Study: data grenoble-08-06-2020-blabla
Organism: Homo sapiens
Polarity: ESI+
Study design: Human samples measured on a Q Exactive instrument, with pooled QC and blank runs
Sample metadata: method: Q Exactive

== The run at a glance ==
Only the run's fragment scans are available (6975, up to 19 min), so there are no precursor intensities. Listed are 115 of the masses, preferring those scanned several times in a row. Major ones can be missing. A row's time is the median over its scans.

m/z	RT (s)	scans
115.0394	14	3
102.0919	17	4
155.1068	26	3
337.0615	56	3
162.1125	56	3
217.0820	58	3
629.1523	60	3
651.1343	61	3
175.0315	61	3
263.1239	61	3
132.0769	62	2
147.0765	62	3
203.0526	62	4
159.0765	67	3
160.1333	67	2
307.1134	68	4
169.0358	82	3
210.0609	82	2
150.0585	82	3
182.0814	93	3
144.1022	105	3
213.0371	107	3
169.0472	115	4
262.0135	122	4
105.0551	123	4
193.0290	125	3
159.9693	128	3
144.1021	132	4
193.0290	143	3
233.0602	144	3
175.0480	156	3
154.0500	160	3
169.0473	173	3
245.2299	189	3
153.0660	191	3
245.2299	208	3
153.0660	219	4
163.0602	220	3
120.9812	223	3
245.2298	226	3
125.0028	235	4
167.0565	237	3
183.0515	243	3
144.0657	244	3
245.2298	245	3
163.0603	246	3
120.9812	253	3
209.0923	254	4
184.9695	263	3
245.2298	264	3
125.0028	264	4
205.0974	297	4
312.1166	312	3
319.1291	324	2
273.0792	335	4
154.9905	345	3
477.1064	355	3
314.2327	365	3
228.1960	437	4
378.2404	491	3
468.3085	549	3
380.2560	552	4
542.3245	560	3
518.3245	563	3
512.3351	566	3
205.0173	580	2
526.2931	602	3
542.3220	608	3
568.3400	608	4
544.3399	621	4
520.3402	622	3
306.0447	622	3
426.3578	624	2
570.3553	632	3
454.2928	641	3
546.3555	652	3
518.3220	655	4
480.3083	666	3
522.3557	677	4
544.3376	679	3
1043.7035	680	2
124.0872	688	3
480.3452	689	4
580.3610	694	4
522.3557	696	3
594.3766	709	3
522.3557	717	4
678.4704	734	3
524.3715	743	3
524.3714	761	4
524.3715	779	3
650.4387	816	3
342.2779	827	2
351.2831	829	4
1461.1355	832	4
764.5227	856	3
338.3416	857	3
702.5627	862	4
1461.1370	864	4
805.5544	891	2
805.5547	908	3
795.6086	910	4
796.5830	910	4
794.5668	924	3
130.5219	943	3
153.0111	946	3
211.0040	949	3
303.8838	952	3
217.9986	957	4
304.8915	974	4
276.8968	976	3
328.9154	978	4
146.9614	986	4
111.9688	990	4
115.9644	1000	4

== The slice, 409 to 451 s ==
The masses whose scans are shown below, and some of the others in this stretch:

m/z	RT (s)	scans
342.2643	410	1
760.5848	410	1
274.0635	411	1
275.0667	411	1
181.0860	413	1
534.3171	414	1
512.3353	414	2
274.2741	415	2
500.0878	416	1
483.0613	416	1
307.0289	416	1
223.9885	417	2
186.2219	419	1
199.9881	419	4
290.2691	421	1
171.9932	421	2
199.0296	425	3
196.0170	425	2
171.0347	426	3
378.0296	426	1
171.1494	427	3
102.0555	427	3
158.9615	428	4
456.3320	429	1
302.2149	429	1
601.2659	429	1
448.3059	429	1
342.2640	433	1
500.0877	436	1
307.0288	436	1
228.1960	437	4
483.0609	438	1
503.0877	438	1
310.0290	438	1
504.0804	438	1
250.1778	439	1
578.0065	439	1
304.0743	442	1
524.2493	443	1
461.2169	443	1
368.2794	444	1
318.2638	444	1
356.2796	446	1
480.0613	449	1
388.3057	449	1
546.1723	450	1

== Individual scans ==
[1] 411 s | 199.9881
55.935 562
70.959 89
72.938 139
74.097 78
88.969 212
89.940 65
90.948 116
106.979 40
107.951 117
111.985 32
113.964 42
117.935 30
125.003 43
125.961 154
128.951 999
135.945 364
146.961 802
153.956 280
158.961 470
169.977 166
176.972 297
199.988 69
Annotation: Likely inorganic or metal-containing ion. Estimated probability 0.80.

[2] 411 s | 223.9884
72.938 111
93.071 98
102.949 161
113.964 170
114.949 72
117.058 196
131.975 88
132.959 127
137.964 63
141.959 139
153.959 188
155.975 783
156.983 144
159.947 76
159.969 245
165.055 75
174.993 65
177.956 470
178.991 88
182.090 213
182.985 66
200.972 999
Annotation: Likely inorganic or metal-containing ion. Estimated probability 0.80.

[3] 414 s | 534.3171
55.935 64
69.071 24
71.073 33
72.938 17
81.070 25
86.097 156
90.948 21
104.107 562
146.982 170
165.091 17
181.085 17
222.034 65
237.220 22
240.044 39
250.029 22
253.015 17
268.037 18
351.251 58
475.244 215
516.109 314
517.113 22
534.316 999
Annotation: A weak lead: LPC 16:0;O, C24H50NO8P, [M+Na]+. Estimated probability 0.93.
Assigned peaks:
  m/z 534.316 C24H50NNaO8P+ precursor
  m/z 475.244 C21H41NaO8P+ (loss of C3H9N)
  m/z 146.982 C2H5NaO4P+
  m/z 104.107 C5H14NO+
  m/z 86.097 C5H12N+
  m/z 81.070 C6H9+
  m/z 69.071 C5H9+

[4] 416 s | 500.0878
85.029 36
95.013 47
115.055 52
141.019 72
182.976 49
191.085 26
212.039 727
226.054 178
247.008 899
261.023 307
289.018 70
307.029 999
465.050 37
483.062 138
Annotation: Ion C22H24Cl2NO8+, likely [M+NH4]+ of C22H20Cl2O8; structure open. Estimated probability 0.82.
Assigned peaks:
  m/z 483.062 C22H21Cl2O8+ (loss of NH3)
  m/z 261.023 C15H11Cl2+
  m/z 247.008 C14H9Cl2+
  m/z 226.054 C15H11Cl+•
  m/z 212.039 C14H9Cl+•
  m/z 182.976 C9H5Cl2+
  m/z 141.019 C6H5O4+
  m/z 115.055 C9H7+
  m/z 95.013 C5H3O2+

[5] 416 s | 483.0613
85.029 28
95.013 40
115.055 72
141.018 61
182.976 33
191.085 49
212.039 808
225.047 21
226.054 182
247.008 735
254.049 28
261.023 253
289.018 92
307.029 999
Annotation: Comes out with scan 4, and together they fit one molecule, C22H20Cl2O8, as [M+NH4]+ there and [M+H]+ here. So this ion is probably C22H21Cl2O8+.

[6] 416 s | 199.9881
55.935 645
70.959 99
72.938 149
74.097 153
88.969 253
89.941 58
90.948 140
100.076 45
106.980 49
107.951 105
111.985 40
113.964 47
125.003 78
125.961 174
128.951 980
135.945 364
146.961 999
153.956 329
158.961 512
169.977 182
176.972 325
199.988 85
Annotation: Likely inorganic or metal-containing ion. Estimated probability 0.80.

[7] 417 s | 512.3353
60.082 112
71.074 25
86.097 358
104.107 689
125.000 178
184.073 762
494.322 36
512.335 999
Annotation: Comes out with scan 3, and the two masses fit one molecule, C24H50NO8P, as [M+Na]+ there and [M+H]+ here. A weak lead: LPC 16:0;O, C24H50NO8P, [M+H]+. Estimated probability 0.98.
Assigned peaks:
  m/z 512.335 C24H51NO8P+ precursor
  m/z 184.073 C5H15NO4P+
  m/z 125.000 C2H6O4P+
  m/z 104.107 C5H14NO+
  m/z 86.097 C5H12N+
  m/z 60.082 C3H10N+

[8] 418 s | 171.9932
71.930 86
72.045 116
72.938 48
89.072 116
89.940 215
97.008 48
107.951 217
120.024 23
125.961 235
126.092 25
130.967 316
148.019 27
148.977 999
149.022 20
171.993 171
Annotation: Likely inorganic or metal-containing ion. Estimated probability 0.80.

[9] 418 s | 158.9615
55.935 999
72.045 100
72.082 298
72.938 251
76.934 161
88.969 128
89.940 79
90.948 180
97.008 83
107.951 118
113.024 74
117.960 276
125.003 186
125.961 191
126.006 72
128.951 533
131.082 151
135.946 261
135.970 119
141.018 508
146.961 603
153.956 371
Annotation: Likely salt cluster ion. Estimated probability 0.97.

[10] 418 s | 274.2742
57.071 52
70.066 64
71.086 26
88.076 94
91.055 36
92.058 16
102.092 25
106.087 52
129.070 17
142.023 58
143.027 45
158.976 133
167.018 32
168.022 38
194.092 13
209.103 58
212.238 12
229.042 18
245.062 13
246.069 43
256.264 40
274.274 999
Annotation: Composition C16H36NO2+; not identified further.

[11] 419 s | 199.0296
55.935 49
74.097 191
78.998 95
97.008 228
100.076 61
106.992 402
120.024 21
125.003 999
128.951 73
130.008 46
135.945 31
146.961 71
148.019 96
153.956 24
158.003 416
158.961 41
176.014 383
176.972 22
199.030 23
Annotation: Unknown.

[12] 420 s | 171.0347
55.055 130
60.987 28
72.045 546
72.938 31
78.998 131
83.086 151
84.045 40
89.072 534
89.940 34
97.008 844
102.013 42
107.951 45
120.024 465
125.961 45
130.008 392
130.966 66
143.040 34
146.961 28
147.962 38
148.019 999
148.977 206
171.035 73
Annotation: Unassigned.

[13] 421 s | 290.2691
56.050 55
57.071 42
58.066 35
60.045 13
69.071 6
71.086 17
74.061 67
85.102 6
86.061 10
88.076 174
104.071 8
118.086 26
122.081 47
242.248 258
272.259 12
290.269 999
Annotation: Ion C16H36NO3+, likely [M+H]+ of C16H35NO3; structure open. Estimated probability 0.90.
Chance of each structure for C16H35NO3 [M+H]+:
  N,N-bis(2-hydroxyethyl)dodecan-1-amine oxide, CCCCCCCCCCCC[N+]([O-])(CCO)CCO: 49%
  none of these: 51%
Assigned peaks:
  m/z 290.269 C16H36NO3+ precursor
  m/z 272.259 C16H34NO2+ (loss of H2O)
  m/z 122.081 C4H12NO3+
  m/z 118.086 C5H12NO2+
  m/z 88.076 C4H10NO+
  m/z 74.061 C3H8NO+
  m/z 71.086 C5H11+
  m/z 60.045 C2H6NO+
  m/z 58.066 C3H8N+
  m/z 57.071 C4H9+
  m/z 56.050 C3H6N+

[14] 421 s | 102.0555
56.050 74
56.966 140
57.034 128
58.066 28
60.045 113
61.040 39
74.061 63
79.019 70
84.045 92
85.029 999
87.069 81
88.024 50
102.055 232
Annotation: Ion C4H8NO2+, likely [M+H]+ of C4H7NO2; structure open. Estimated probability 0.75.
Chance of each structure for C4H7NO2 [M+H]+:
  Acetoacetamide, CC(=O)CC(N)=O: 27%
  none of these: 73%
Assigned peaks:
  m/z 102.055 C4H8NO2+ precursor
  m/z 85.029 C4H5O2+ (loss of NH3)
  m/z 84.045 C4H6NO+ (loss of H2O)
  m/z 74.061 C3H8NO+ (loss of CO)
  m/z 60.045 C2H6NO+ (loss of C2H2O)
  m/z 57.034 C3H5O+ (loss of CH3NO)
  m/z 56.050 C3H6N+ (loss of CH2O2)

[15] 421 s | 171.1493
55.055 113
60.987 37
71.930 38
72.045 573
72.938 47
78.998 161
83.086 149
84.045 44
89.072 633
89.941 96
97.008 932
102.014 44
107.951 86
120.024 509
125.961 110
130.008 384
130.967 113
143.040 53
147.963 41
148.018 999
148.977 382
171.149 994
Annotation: Ion C9H19N2O+, likely [M+H]+ of C9H18N2O; structure open. Much of the strong signal is not assigned to this ion.

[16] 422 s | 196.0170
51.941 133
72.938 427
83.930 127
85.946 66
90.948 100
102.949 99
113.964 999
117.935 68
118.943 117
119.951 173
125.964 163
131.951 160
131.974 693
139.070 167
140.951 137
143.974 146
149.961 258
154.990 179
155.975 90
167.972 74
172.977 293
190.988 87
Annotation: Likely inorganic or metal-containing ion. Estimated probability 0.80.

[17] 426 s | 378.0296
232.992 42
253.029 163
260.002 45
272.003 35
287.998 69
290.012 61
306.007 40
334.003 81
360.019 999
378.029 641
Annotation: Composition C18H14Cl2NO4+; not identified further.

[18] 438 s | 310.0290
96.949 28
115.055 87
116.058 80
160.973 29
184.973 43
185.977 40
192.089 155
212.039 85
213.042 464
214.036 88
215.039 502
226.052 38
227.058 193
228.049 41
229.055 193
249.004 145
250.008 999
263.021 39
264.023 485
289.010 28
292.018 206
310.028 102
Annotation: Ion C14H10ClFNO4+, likely [M+H]+ of C14H9ClFNO4; structure open. Estimated probability 0.74.
Assigned peaks:
  m/z 310.028 C14H10ClFNO4+ precursor
  m/z 292.018 C14H8ClFNO3+ (loss of H2O)
  m/z 264.023 C13H8ClFNO2+ (loss of CH2O2)
  m/z 250.008 C12H6ClFNO2+ (loss of C2H4O2)
  m/z 229.055 C13H8FNO2+•
  m/z 227.058 C13H9NO3+•
  m/z 215.039 C12H6FNO2+•
  m/z 213.042 C12H7NO3+•
  m/z 185.977 C7H2ClFNO2+
  m/z 115.055 C9H7+

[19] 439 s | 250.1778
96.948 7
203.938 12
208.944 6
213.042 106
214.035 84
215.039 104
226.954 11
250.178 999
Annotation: Composition C13H25NNaO2+; not identified further. Another ion of the same compound would help confirm this.

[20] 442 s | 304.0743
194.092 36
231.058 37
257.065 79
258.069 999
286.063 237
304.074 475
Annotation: Candidate ion formulas, none certain: C16H15ClNO3+ 0.29.

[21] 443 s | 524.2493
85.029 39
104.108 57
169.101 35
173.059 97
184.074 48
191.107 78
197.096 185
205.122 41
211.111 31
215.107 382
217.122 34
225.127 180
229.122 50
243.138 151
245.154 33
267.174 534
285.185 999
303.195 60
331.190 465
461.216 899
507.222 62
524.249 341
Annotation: Ion C26H38NO10+, likely [M+NH4]+ of C26H34O10; structure open.

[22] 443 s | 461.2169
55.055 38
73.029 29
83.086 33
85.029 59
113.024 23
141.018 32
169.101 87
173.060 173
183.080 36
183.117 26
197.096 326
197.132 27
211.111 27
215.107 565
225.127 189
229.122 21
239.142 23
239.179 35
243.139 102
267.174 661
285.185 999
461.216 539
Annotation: Ion C25H33O8+, likely [M+H]+ of C25H32O8; structure open.

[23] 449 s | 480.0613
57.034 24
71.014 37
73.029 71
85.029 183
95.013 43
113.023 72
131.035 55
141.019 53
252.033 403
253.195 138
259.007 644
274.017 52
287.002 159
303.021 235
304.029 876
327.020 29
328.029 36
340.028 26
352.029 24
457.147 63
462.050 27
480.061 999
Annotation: Fragments with one fitting formula: 141.019 C6H5O4+, 131.035 C5H7O4+, 113.023 C5H5O3+, 85.029 C4H5O2+, 73.029 C3H5O2+.

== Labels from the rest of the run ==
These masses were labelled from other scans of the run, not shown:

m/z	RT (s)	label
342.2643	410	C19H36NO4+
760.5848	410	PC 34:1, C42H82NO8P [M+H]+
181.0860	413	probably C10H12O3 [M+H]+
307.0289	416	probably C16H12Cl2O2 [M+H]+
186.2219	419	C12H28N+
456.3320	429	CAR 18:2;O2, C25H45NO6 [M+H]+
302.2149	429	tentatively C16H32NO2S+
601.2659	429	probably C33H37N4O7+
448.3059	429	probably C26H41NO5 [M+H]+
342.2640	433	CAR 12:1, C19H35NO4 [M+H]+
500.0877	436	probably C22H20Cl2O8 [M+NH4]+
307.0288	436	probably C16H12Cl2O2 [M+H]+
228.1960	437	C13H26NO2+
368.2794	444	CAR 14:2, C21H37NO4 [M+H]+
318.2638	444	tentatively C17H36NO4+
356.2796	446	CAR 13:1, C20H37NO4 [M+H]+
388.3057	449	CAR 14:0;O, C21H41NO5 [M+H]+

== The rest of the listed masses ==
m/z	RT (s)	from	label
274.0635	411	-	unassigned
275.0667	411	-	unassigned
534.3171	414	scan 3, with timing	probably [M+Na]+ of the molecule that gives 512.3353 (tentatively LPC 16:0;O)
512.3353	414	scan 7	tentatively LPC 16:0;O, C24H50NO8P [M+H]+
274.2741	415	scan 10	probably C16H36NO2+
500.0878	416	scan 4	probably C22H20Cl2O8 [M+NH4]+
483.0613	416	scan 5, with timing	probably [M+H]+ of the molecule that gives 500.0878 (C22H20Cl2O8)
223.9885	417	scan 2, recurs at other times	probably an inorganic or metal-containing ion (perhaps background, or a peak's tail)
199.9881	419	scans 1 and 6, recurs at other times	probably an inorganic or metal-containing ion (perhaps background, or a peak's tail)
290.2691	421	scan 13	probably C16H35NO3 [M+H]+
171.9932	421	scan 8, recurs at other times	probably an inorganic or metal-containing ion (perhaps background, or a peak's tail)
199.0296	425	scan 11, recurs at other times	unassigned (perhaps background, or a peak's tail)
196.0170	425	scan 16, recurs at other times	probably an inorganic or metal-containing ion (perhaps background, or a peak's tail)
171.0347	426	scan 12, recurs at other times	unassigned (perhaps background, or a peak's tail)
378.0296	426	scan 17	probably C18H14Cl2NO4+
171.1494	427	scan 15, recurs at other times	probably C9H18N2O [M+H]+ (the spectrum may be mixed) (perhaps background, or a peak's tail)
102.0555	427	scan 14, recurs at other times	probably C4H7NO2 [M+H]+ (perhaps background, or a peak's tail)
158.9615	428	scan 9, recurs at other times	probably a salt cluster ion (perhaps background, or a peak's tail)
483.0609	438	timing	probably [M+H]+ of the molecule that gives 500.0877 (C22H20Cl2O8)
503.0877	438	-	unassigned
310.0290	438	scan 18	probably C14H9ClFNO4 [M+H]+
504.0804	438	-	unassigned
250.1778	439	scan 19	probably C13H25NNaO2+
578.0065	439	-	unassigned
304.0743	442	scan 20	unassigned
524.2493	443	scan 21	probably C26H34O10 [M+NH4]+
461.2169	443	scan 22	probably C25H32O8 [M+H]+
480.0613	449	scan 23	unassigned
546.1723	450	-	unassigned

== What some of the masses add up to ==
- At 414 s, 2 masses probably come from one molecule, tentatively LPC 16:0;O (C24H50NO8P): 512.3353 [M+H]+ and 534.3171 [M+Na]+.
- At 416 s, 2 masses probably come from one molecule, C22H20Cl2O8: 500.0878 [M+NH4]+ and 483.0613 [M+H]+.
- At 436 s, 2 masses probably come from one molecule, C22H20Cl2O8: 500.0877 [M+NH4]+ and 483.0609 [M+H]+.